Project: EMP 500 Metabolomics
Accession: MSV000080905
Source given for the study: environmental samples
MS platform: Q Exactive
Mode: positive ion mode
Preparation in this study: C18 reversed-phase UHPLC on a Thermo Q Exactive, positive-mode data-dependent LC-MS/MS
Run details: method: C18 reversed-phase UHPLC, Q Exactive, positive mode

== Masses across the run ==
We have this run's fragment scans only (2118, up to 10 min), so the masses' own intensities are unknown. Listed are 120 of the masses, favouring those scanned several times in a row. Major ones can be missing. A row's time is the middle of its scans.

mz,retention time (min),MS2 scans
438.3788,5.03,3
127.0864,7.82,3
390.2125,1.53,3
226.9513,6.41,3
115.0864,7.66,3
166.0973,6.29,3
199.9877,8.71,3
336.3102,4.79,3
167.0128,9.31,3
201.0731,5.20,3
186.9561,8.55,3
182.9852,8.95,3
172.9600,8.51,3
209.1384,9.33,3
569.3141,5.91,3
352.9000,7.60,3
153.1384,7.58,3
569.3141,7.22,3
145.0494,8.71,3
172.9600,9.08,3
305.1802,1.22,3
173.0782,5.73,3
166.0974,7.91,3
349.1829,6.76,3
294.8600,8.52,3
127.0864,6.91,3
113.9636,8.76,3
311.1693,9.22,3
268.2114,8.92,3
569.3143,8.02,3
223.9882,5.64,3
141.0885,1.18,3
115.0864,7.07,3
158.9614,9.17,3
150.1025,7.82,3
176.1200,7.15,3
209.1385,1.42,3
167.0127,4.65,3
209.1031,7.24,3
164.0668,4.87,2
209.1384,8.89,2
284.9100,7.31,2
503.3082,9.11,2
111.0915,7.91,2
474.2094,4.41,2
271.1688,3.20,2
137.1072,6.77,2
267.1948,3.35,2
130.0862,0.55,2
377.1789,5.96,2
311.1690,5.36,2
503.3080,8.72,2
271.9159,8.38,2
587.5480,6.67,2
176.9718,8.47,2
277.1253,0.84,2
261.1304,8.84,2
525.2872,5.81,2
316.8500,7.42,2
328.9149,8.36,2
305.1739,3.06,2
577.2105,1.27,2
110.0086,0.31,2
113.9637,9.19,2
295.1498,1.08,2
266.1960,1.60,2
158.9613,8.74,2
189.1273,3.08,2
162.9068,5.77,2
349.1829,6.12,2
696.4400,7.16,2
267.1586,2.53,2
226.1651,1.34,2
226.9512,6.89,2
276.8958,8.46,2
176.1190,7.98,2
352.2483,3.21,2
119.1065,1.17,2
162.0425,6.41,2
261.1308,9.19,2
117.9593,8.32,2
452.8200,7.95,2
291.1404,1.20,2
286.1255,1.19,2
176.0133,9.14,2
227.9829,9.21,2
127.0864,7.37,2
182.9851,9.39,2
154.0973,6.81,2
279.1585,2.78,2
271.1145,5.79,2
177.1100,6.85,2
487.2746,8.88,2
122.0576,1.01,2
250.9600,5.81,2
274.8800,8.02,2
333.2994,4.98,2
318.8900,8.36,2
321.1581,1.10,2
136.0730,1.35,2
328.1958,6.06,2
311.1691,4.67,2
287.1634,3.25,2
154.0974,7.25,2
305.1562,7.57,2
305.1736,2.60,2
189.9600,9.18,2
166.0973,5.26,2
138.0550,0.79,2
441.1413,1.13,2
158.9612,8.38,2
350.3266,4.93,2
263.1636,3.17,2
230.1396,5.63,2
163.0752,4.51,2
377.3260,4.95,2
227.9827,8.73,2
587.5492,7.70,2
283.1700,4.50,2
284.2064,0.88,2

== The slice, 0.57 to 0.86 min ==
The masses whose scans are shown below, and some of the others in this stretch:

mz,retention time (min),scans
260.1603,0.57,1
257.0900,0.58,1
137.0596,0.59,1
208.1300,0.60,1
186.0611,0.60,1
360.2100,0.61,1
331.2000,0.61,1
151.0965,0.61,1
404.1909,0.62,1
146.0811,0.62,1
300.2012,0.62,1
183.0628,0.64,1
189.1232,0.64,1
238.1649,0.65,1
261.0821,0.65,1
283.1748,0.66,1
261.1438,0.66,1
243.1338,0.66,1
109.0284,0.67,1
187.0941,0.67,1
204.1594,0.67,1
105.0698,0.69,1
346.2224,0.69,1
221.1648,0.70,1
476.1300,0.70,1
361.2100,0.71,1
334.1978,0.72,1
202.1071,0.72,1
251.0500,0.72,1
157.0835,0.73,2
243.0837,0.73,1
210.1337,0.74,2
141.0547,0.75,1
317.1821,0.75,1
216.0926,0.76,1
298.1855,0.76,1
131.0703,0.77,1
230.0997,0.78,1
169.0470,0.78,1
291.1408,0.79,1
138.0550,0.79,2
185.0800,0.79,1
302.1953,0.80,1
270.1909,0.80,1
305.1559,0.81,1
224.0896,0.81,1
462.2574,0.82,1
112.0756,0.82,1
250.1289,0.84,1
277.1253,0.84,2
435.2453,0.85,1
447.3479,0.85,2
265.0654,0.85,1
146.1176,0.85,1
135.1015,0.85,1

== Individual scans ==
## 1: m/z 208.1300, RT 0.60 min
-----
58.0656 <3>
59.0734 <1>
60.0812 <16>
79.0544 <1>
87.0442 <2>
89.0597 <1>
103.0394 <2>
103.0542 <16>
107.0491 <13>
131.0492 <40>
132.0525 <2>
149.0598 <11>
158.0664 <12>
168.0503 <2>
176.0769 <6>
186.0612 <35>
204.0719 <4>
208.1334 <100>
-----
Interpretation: The ion is C12H18NO2+.
Peaks: 58.0656 = C3H8N+ (C9H10O2 lost); 60.0812 = C3H10N+ (C9H8O2 lost); 87.0442 = C4H7O2+ (C8H11N lost); 103.0542 = C8H7+ (C4H11NO2 lost); 107.0491 = C7H7O+ (C5H11NO lost); 131.0492 = C9H7O+; 149.0598 = C9H9O2+ (C3H9N lost); 208.1334 = precursor

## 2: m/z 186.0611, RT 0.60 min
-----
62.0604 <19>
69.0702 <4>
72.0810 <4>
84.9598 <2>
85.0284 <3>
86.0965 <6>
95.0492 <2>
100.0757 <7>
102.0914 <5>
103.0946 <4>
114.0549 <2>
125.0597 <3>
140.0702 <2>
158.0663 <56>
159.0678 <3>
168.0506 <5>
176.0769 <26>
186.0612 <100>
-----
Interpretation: Precursor loses CO to 158.0663.

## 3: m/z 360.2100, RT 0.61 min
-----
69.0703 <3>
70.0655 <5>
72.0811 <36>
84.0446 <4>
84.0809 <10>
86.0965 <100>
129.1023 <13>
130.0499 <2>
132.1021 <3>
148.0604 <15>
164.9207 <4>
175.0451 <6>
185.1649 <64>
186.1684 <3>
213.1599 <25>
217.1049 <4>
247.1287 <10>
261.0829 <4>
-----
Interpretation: Ion C16H30N3O6+, likely [M+H]+ of C16H29N3O6; structure open. Class: Polypeptides.
Structure candidates for C16H29N3O6 [M+H]+, most likely first: Ile-Val-Glu, CCC(C)C(N)C(=O)NC(C(=O)NC(CCC(=O)O)C(=O)O)C(C)C (48%); Leu-Val-Glu, CC(C)CC(N)C(=O)NC(C(=O)NC(CCC(=O)O)C(=O)O)C(C)C (6%); Val-Ile-Glu, CCC(C)C(NC(=O)C(N)C(C)C)C(=O)NC(CCC(=O)O)C(=O)O (4%); none of these (42%)
Peaks: 70.0655 = C4H8N+; 72.0811 = C4H10N+; 84.0446 = C4H6NO+; 84.0809 = C5H10N+; 86.0965 = C5H12N+; 129.1023 = C6H13N2O+; 148.0604 = C5H10NO4+; 185.1649 = C10H21N2O+ (C6H9NO5 lost); 213.1599 = C11H21N2O2+ (C5H9NO4 lost); 247.1287 = C10H19N2O5+ (C6H11NO lost)

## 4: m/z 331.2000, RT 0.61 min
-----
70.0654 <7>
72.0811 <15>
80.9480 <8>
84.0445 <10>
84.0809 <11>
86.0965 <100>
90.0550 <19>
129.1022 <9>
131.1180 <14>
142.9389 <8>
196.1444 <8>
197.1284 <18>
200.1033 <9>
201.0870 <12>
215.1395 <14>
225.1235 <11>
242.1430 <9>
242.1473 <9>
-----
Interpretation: Fragments with one fitting formula: 131.1180 C6H15N2O+, 129.1022 C6H13N2O+, 90.0550 C3H8NO2+, 86.0965 C5H12N+, 84.0809 C5H10N+, 84.0445 C4H6NO+, 72.0811 C4H10N+, 70.0654 C4H8N+. Commonly read as 86.0965 (leucine or isoleucine immonium), though other structures fit. Candidate ion formulas, none certain: C19H27N2O3+, score 0.40.

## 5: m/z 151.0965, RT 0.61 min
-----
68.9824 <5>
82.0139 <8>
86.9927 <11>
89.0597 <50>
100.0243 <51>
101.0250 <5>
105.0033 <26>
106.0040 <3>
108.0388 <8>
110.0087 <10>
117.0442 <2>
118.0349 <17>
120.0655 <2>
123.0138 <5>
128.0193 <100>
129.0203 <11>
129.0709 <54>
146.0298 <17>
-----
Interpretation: The ion is C6H15O4+. Much of the strong signal is not assigned to this ion.

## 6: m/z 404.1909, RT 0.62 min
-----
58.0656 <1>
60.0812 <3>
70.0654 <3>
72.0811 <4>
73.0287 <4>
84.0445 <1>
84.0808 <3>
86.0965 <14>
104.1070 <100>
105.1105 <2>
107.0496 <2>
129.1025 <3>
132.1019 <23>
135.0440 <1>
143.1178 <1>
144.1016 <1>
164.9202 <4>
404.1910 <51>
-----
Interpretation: Best ion formula, uncertain: C17H27N5NaO5+. This ion alone may not settle the call.
Peaks: 72.0811 = C4H10N+; 86.0965 = C5H12N+; 104.1070 = C5H14NO+; 132.1019 = C6H14NO2+; 404.1910 = precursor

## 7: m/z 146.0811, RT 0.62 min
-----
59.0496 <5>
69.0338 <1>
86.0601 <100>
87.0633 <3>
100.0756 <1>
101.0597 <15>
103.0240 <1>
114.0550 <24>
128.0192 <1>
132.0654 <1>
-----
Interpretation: Ion C6H12NO3+, likely [M+H]+ of C6H11NO3; structure open.
Peaks: 59.0496 = C3H7O+ (C3H5NO2 lost); 86.0601 = C4H8NO+ (C2H4O2 lost); 101.0597 = C5H9O2+ (CH3NO lost); 114.0550 = C5H8NO2+ (CH4O lost)

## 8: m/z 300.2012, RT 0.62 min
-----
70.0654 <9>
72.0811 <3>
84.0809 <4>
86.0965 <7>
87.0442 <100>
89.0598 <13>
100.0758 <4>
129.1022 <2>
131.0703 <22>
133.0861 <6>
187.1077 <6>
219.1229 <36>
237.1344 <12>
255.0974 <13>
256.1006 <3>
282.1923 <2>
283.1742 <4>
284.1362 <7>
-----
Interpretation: Tentatively Hexaethylene glycol, OCCOCCOCCOCCOCCOCCO (C12H26O7, [M+NH4]+).
Structure candidates for C12H26O7 [M+NH4]+, most likely first: Hexaethylene glycol, OCCOCCOCCOCCOCCOCCO (58%); none of these (42%)
Peaks: 87.0442 = C4H7O2+; 89.0598 = C4H9O2+; 131.0703 = C6H11O3+; 133.0861 = C6H13O3+; 219.1229 = C10H19O5+; 237.1344 = C10H21O6+

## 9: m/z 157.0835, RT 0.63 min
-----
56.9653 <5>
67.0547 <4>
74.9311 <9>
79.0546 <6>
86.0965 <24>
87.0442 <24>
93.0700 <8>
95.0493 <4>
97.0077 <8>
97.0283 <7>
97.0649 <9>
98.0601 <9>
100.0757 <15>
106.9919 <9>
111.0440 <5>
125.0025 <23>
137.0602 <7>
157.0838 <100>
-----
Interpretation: Fragments with one fitting formula: 100.0757 C5H10NO+, 98.0601 C5H8NO+, 97.0283 C5H5O2+, 87.0442 C4H7O2+.

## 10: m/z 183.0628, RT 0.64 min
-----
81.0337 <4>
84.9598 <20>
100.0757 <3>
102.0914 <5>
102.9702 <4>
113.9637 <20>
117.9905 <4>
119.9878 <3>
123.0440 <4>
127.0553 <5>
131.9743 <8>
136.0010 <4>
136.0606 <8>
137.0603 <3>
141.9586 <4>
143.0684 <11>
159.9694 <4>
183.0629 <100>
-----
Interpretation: Best ion formula, uncertain: C7H12NaO4+. This ion alone may not settle the call.

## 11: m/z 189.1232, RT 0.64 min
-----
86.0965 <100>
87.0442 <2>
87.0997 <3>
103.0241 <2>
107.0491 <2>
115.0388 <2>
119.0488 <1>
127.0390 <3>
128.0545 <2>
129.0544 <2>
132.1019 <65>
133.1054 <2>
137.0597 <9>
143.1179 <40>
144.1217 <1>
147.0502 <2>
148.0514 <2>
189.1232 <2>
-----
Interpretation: Ion C8H17N2O3+, likely [M+H]+ of C8H16N2O3; structure open. Class: Carboxylic acids and derivatives.
Structure candidates for C8H16N2O3 [M+H]+, most likely first: Gly-Ile, CCC(C)C(NC(=O)CN)C(=O)O (15%); Gly-Leu, CC(C)CC(NC(=O)CN)C(=O)O (12%); none of these (73%)
Peaks: 86.0965 = C5H12N+ (C3H5NO3 lost); 132.1019 = C6H14NO2+ (C2H3NO lost); 143.1179 = C7H15N2O+ (CH2O2 lost); 189.1232 = precursor

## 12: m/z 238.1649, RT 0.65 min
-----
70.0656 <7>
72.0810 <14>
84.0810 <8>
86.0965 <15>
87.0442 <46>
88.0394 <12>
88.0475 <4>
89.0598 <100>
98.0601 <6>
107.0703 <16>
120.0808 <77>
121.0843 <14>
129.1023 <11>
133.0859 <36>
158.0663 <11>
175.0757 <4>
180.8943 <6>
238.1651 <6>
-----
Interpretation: The ion is C10H24NO5+. A better scan would help confirm this.
Peaks: 87.0442 = C4H7O2+; 89.0598 = C4H9O2+ (C6H15NO3 lost); 107.0703 = C4H11O3+ (C6H13NO2 lost); 133.0859 = C6H13O3+ (C4H11NO2 lost); 238.1651 = precursor

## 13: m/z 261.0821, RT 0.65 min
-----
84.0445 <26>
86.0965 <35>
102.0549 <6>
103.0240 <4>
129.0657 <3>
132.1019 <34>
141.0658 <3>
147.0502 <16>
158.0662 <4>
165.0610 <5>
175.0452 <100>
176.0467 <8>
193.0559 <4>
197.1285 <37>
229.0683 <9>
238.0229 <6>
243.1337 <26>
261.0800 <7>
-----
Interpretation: Fragments with one fitting formula: 102.0549 C4H8NO2+.

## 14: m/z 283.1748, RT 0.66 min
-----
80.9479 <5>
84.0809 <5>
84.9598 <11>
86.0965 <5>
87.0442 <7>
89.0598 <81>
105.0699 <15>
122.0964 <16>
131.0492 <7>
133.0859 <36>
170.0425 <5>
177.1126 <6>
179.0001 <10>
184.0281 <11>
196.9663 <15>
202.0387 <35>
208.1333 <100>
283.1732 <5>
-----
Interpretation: Best ion formula, uncertain: C12H27O7+. Much of the strong signal is not assigned to this ion.

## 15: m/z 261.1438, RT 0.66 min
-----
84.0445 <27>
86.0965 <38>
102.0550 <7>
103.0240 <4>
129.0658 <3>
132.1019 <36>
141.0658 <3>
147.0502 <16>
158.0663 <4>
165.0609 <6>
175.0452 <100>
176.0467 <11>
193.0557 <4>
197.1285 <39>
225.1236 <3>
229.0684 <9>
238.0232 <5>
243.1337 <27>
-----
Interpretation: Ion C11H21N2O5+, likely [M+H]+ of C11H20N2O5; structure open. Class: Carboxylic acids and derivatives.
Structure candidates for C11H20N2O5 [M+H]+, most likely first: Glu-Leu, CC(C)CC(NC(=O)C(N)CCC(=O)O)C(=O)O (55%); glutamylisoleucine, CCC(C)C(NC(=O)C(N)CCC(=O)O)C(=O)O (6%); none of these (39%)
Peaks: 84.0445 = C4H6NO+ (C7H15NO4 lost); 86.0965 = C5H12N+ (C6H9NO5 lost); 102.0550 = C4H8NO2+ (C7H13NO3 lost); 132.1019 = C6H14NO2+ (C5H7NO3 lost); 197.1285 = C10H17N2O2+ (CH2O2 + H2O lost); 243.1337 = C11H19N2O4+ (H2O lost)

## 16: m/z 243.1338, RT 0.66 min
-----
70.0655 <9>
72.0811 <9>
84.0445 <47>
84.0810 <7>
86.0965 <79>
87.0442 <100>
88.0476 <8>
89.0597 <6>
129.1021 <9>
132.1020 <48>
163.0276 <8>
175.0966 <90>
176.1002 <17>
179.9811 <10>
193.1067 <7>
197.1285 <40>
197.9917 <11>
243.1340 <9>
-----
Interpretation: Comes out with scan 15, and together they fit one molecule, C11H20N2O5, as [M+H]+ there and [M+H-H2O]+ here. That would make the ion C11H19N2O4+.
Peaks: 70.0655 = C4H8N+ (C7H11NO4 lost); 72.0811 = C4H10N+ (C7H9NO4 lost); 84.0445 = C4H6NO+ (C7H13NO3 lost); 84.0810 = C5H10N+ (C6H9NO4 lost); 86.0965 = C5H12N+ (C6H7NO4 lost); 87.0442 = C4H7O2+ (C7H12N2O2 lost); 89.0597 = C4H9O2+ (C7H10N2O2 lost); 129.1021 = C6H13N2O+ (C5H6O3 lost); 132.1020 = C6H14NO2+ (C5H5NO2 lost); 175.0966 = C8H15O4+ (C3H4N2 lost); 197.1285 = C10H17N2O2+ (CH2O2 lost); 243.1340 = precursor

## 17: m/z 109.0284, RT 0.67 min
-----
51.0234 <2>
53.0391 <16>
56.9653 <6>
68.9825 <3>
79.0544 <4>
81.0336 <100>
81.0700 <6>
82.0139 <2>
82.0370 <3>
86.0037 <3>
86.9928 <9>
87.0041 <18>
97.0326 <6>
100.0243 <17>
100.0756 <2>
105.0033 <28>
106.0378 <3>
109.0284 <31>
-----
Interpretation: The ion is C6H5O2+.
Structure candidates, most likely first: 1,4-benzoquinone, O=C1C=CC(=O)C=C1 as [M+H]+ (52%); 1,2-Benzoquinone, O=C1C=CC=CC1=O as [M+H]+ (20%); Pyrogallol, Oc1cccc(O)c1O as [M+H-H2O]+ (4%); 5-Hydroxymethyl-2-furancarboxaldehyde, O=Cc1ccc(CO)o1 as [M+H-H2O]+ (3%); none of these (21%)
Peaks: 53.0391 = C4H5+ (C2O2 lost); 81.0336 = C5H5O+ (CO lost); 109.0284 = precursor

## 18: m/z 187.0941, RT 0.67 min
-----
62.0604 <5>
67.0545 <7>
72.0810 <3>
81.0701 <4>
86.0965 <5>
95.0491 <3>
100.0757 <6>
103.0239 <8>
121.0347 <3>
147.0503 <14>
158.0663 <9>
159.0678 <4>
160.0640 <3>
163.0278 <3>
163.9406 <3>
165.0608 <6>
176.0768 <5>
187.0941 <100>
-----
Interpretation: Fragments with one fitting formula: 62.0604 C2H8NO+.

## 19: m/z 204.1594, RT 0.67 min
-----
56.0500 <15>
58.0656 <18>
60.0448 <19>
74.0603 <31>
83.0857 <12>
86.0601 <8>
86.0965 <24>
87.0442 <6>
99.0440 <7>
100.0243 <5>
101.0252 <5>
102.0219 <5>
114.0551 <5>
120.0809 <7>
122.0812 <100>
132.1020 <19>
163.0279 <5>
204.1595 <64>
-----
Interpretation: Ion C10H22NO3+, likely [M+H]+ of C10H21NO3; structure open.
Structure candidates for C10H21NO3 [M+H]+, most likely first: 2-(cyclohexylamino)-2-(hydroxymethyl)propane-1,3-diol, OCC(CO)(CO)NC1CCCCC1 (22%); N,N-bis(2-hydroxyethyl)cyclohexanamine oxide, [O-][N+](CCO)(CCO)C1CCCCC1 (in silico) (6%); none of these (72%)
Peaks: 56.0500 = C3H6N+ (C7H16O3 lost); 58.0656 = C3H8N+ (C7H14O3 lost); 60.0448 = C2H6NO+ (C8H16O2 lost); 74.0603 = C3H8NO+ (C7H14O2 lost); 83.0857 = C6H11+ (C4H11NO3 lost); 86.0601 = C4H8NO+ (C6H14O2 lost); 86.0965 = C5H12N+ (C5H10O3 lost); 87.0442 = C4H7O2+ (C6H15NO lost); 99.0440 = C5H7O2+; 120.0809 = C8H10N+; 122.0812 = C4H12NO3+ (C6H10 lost); 132.1020 = C6H14NO2+ (C4H8O lost); 204.1595 = precursor

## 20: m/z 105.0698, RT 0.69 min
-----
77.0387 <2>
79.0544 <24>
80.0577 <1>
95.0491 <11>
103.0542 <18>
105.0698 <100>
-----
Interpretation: The ion is C8H9+.

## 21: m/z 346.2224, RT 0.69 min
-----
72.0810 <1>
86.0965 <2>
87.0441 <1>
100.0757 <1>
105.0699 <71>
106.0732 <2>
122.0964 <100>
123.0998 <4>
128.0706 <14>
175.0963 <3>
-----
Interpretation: Ion C17H32NO6+, likely [M+H]+ of C17H31NO6; structure open. A better scan would help confirm this.
Structure candidates for C17H31NO6 [M+H]+, most likely first: CC1(C)CC(OC(=O)CCC(=O)OCCO)CC(C)(C)N1CCO (in silico) (14%); CC1(C)CC(OCCOC(=O)CCC(=O)O)CC(C)(C)N1CCO (in silico) (5%); none of these (81%)
Peaks: 105.0699 = C8H9+; 122.0964 = C8H12N+; 128.0706 = C6H10NO2+

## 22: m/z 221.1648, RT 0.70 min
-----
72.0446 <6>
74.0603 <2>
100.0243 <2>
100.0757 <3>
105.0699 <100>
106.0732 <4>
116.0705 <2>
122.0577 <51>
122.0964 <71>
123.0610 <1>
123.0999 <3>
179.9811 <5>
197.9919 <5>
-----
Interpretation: Ion C13H21N2O+, likely [M+H]+ of C13H20N2O; structure open.
Peaks: 72.0446 = C3H6NO+ (C10H15N lost); 105.0699 = C8H9+ (C5H12N2O lost); 122.0964 = C8H12N+ (C5H9NO lost)

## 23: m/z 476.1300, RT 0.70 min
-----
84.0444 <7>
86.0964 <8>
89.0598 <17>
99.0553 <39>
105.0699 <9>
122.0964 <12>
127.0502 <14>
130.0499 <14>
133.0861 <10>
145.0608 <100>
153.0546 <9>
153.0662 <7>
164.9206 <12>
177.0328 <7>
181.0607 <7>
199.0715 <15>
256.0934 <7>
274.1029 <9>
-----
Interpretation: Fragments with one fitting formula: 153.0546 C8H9O3+, 145.0608 C5H9N2O3+, 133.0861 C6H13O3+, 130.0499 C5H8NO3+, 127.0502 C5H7N2O2+, 122.0964 C8H12N+, 105.0699 C8H9+, 99.0553 C4H7N2O+, 89.0598 C4H9O2+, 86.0964 C5H12N+, 84.0444 C4H6NO+. Commonly read as 89.0598 (polyethylene glycol unit), though other structures fit. Candidate ion formulas, none certain: C21H22N3O10+, score 0.21; C22H26N3O5S2+, score 0.11.

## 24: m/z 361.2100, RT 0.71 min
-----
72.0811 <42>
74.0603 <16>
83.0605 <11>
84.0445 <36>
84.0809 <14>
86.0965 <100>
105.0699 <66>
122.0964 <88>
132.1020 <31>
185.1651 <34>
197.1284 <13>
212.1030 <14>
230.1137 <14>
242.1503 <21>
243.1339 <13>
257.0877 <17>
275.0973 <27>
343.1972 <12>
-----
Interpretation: Fragments with one fitting formula: 132.1020 C6H14NO2+, 122.0964 C8H12N+, 105.0699 C8H9+, 86.0965 C5H12N+, 84.0809 C5H10N+, 84.0445 C4H6NO+, 83.0605 C4H7N2+, 74.0603 C3H8NO+, 72.0811 C4H10N+. Commonly read as 84.0445 (glutamate or glutamine fragment), though other structures fit. Candidate ion formulas, none certain: C20H29N2O4+, score 0.32.

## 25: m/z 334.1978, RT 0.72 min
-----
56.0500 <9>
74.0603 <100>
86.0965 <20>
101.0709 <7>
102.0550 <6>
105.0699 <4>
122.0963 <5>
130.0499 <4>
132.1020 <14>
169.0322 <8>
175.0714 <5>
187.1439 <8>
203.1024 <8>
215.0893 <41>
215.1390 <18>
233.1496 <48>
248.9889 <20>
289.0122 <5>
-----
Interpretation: Ion C14H28N3O6+, likely [M+H]+ of C14H27N3O6; structure open.
Structure candidates for C14H27N3O6 [M+H]+, most likely first: Thr-Thr-Leu, CC(C)CC(NC(=O)C(NC(=O)C(N)C(C)O)C(C)O)C(=O)O (15%); Thr-Thr-Ile, CCC(C)C(NC(=O)C(NC(=O)C(N)C(C)O)C(C)O)C(=O)O (13%); Thr-Ile-Thr, CCC(C)C(NC(=O)C(N)C(C)O)C(=O)NC(C(=O)O)C(C)O (10%); Ile-Thr-Thr, CCC(C)C(N)C(=O)NC(C(=O)NC(C(=O)O)C(C)O)C(C)O (8%); none of these (54%)
Peaks: 56.0500 = C3H6N+; 74.0603 = C3H8NO+; 86.0965 = C5H12N+; 101.0709 = C4H9N2O+; 102.0550 = C4H8NO2+; 122.0963 = C8H12N+; 130.0499 = C5H8NO3+; 132.1020 = C6H14NO2+; 175.0714 = C6H11N2O4+ (C8H17NO2 lost); 187.1439 = C9H19N2O2+ (C5H9NO4 lost); 203.1024 = C8H15N2O4+ (C6H13NO2 lost); 215.0893 = C8H13N3O4+•; 215.1390 = C10H19N2O3+ (C4H9NO3 lost); 233.1496 = C10H21N2O4+ (C4H7NO2 lost)

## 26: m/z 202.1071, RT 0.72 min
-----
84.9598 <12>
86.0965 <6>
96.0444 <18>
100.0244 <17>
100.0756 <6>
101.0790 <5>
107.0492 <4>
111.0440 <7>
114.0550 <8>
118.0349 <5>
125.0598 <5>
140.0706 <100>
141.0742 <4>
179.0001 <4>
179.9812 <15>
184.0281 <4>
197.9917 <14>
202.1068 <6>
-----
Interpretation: Best ion formula, uncertain: C9H16NO4+.
Peaks: 86.0965 = C5H12N+ (C4H4O4 lost); 96.0444 = C5H6NO+ (C4H10O3 lost); 100.0756 = C5H10NO+ (C4H6O3 lost); 111.0440 = C6H7O2+ (C3H9NO2 lost); 114.0550 = C5H8NO2+ (C4H8O2 lost); 125.0598 = C7H9O2+ (C2H7NO2 lost); 140.0706 = C7H10NO2+ (C2H6O2 lost); 202.1068 = precursor

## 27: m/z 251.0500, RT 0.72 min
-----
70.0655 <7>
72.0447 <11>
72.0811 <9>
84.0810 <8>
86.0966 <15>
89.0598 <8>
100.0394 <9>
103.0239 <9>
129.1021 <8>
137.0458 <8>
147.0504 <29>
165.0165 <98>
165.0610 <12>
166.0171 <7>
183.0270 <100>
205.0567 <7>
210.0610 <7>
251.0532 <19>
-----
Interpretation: Fragments with one fitting formula: 100.0394 C4H6NO2+, 72.0447 C3H6NO+, 70.0655 C4H8N+.

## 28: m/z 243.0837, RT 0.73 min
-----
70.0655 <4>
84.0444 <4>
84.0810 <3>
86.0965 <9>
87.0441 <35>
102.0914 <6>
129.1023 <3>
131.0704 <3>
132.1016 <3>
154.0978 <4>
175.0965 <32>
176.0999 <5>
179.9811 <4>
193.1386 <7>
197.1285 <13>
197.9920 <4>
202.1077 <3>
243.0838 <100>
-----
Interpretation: Fragments with one fitting formula: 131.0704 C6H11O3+, 87.0441 C4H7O2+, 84.0810 C5H10N+, 84.0444 C4H6NO+, 70.0655 C4H8N+.

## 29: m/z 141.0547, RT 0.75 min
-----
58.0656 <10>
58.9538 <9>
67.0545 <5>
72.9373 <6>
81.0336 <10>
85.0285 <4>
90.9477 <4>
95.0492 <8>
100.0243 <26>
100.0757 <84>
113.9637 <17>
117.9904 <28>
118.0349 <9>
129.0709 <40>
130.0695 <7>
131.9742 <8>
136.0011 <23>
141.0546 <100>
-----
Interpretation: Best ion formula, uncertain: C7H9O3+. Much of the strong signal is not assigned to this ion.

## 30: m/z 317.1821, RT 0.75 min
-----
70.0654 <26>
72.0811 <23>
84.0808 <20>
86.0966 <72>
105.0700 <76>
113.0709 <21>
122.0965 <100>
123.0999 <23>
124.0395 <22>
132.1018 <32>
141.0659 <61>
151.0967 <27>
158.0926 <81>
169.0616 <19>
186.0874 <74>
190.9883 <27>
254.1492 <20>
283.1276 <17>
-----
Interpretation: Best ion formula, uncertain: C13H25N4O5+.
Structure candidates for C13H24N4O5 [M+H]+, most likely first: Gly-Gln-Leu, CC(C)CC(NC(=O)C(CCC(N)=O)NC(=O)CN)C(=O)O (7%); Asn-Ala-Ile, CCC(C)C(NC(=O)C(C)NC(=O)C(N)CC(N)=O)C(=O)O (6%); Asn-Ala-Leu, CC(C)CC(NC(=O)C(C)NC(=O)C(N)CC(N)=O)C(=O)O (6%); Gly-Gln-Ile, CCC(C)C(NC(=O)C(CCC(N)=O)NC(=O)CN)C(=O)O (3%); none of these (78%)
Peaks: 70.0654 = C4H8N+; 72.0811 = C4H10N+; 84.0808 = C5H10N+; 86.0966 = C5H12N+; 105.0700 = C8H9+; 113.0709 = C5H9N2O+; 122.0965 = C8H12N+ (C5H13N3O5 lost); 124.0395 = C6H6NO2+ (C7H19N3O3 lost); 132.1018 = C6H14NO2+ (C7H11N3O3 lost); 141.0659 = C6H9N2O2+ (C7H16N2O3 lost); 151.0967 = C6H15O4+ (C7H10N4O lost); 158.0926 = C6H12N3O2+ (C7H13NO3 lost); 169.0616 = C7H9N2O3+ (C6H16N2O2 lost); 186.0874 = C7H12N3O3+ (C6H13NO2 lost); 254.1492 = C12H20N3O3+ (CH5NO2 lost)

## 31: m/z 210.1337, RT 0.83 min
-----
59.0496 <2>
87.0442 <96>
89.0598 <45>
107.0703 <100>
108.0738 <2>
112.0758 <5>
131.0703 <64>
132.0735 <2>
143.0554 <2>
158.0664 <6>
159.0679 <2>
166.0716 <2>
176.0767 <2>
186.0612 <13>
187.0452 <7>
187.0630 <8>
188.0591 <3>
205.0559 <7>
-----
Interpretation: Ion C8H20NO5+, likely [M+NH4]+ of C8H16O5; structure open.
Peaks: 87.0442 = C4H7O2+; 89.0598 = C4H9O2+ (C4H11NO3 lost); 107.0703 = C4H11O3+ (C4H9NO2 lost); 131.0703 = C6H11O3+

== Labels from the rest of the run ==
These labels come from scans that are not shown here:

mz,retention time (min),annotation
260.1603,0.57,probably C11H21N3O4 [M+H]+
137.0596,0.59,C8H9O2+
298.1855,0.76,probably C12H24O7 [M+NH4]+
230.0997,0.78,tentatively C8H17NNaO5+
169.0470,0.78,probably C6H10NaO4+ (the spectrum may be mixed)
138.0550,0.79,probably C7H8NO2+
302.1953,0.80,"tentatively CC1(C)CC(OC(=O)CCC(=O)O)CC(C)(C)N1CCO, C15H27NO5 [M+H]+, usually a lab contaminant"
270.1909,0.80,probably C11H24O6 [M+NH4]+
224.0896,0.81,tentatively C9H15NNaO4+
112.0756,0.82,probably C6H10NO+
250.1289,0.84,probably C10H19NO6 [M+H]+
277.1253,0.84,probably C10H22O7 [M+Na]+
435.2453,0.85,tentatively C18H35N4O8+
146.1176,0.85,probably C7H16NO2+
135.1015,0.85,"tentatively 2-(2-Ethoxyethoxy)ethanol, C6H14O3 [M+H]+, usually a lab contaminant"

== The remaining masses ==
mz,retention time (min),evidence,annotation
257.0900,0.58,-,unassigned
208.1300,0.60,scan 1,C12H18NO2+
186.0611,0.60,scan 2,unassigned
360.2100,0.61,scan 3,probably C16H29N3O6 [M+H]+
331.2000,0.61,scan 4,unassigned
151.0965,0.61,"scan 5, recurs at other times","probably C6H15O4+ (the spectrum may be mixed) (perhaps background, or a peak's tail)"
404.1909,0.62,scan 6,tentatively C17H27N5NaO5+
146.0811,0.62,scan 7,probably C6H11NO3 [M+H]+
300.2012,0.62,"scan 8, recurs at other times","tentatively Hexaethylene glycol, C12H26O7 [M+NH4]+, usually a lab contaminant (perhaps background, or a peak's tail)"
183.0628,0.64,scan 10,tentatively C7H12NaO4+
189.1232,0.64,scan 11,probably C8H16N2O3 [M+H]+
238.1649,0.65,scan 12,probably C10H24NO5+
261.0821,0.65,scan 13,unassigned
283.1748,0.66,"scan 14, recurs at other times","tentatively C12H27O7+ (the spectrum may be mixed) (perhaps background, or a peak's tail)"
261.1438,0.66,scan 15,probably C11H20N2O5 [M+H]+
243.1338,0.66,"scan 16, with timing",probably [M+H-H2O]+ of the molecule that gives 261.1438 (C11H20N2O5)
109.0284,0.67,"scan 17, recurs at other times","C6H5O2+ (perhaps background, or a peak's tail)"
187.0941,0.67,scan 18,unassigned
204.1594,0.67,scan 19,probably C10H21NO3 [M+H]+
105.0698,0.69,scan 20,probably C8H9+
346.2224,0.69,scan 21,probably C17H31NO6 [M+H]+
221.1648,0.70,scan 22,probably C13H20N2O [M+H]+
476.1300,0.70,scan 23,unassigned
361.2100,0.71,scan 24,unassigned
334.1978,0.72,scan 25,probably C14H27N3O6 [M+H]+
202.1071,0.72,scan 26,tentatively C9H16NO4+
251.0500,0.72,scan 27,unassigned
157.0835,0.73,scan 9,unassigned
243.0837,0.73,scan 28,unassigned
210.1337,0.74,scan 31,probably C8H16O5 [M+NH4]+
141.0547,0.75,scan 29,tentatively C7H9O3+ (the spectrum may be mixed)
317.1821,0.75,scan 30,tentatively C13H25N4O5+
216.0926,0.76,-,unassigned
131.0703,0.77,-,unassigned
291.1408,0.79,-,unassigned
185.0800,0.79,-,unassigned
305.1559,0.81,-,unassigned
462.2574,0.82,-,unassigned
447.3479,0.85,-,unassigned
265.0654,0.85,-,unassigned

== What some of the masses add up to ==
- At 0.66 min, 2 masses probably come from one molecule, C11H20N2O5: 261.1438 [M+H]+ and 243.1338 [M+H-H2O]+.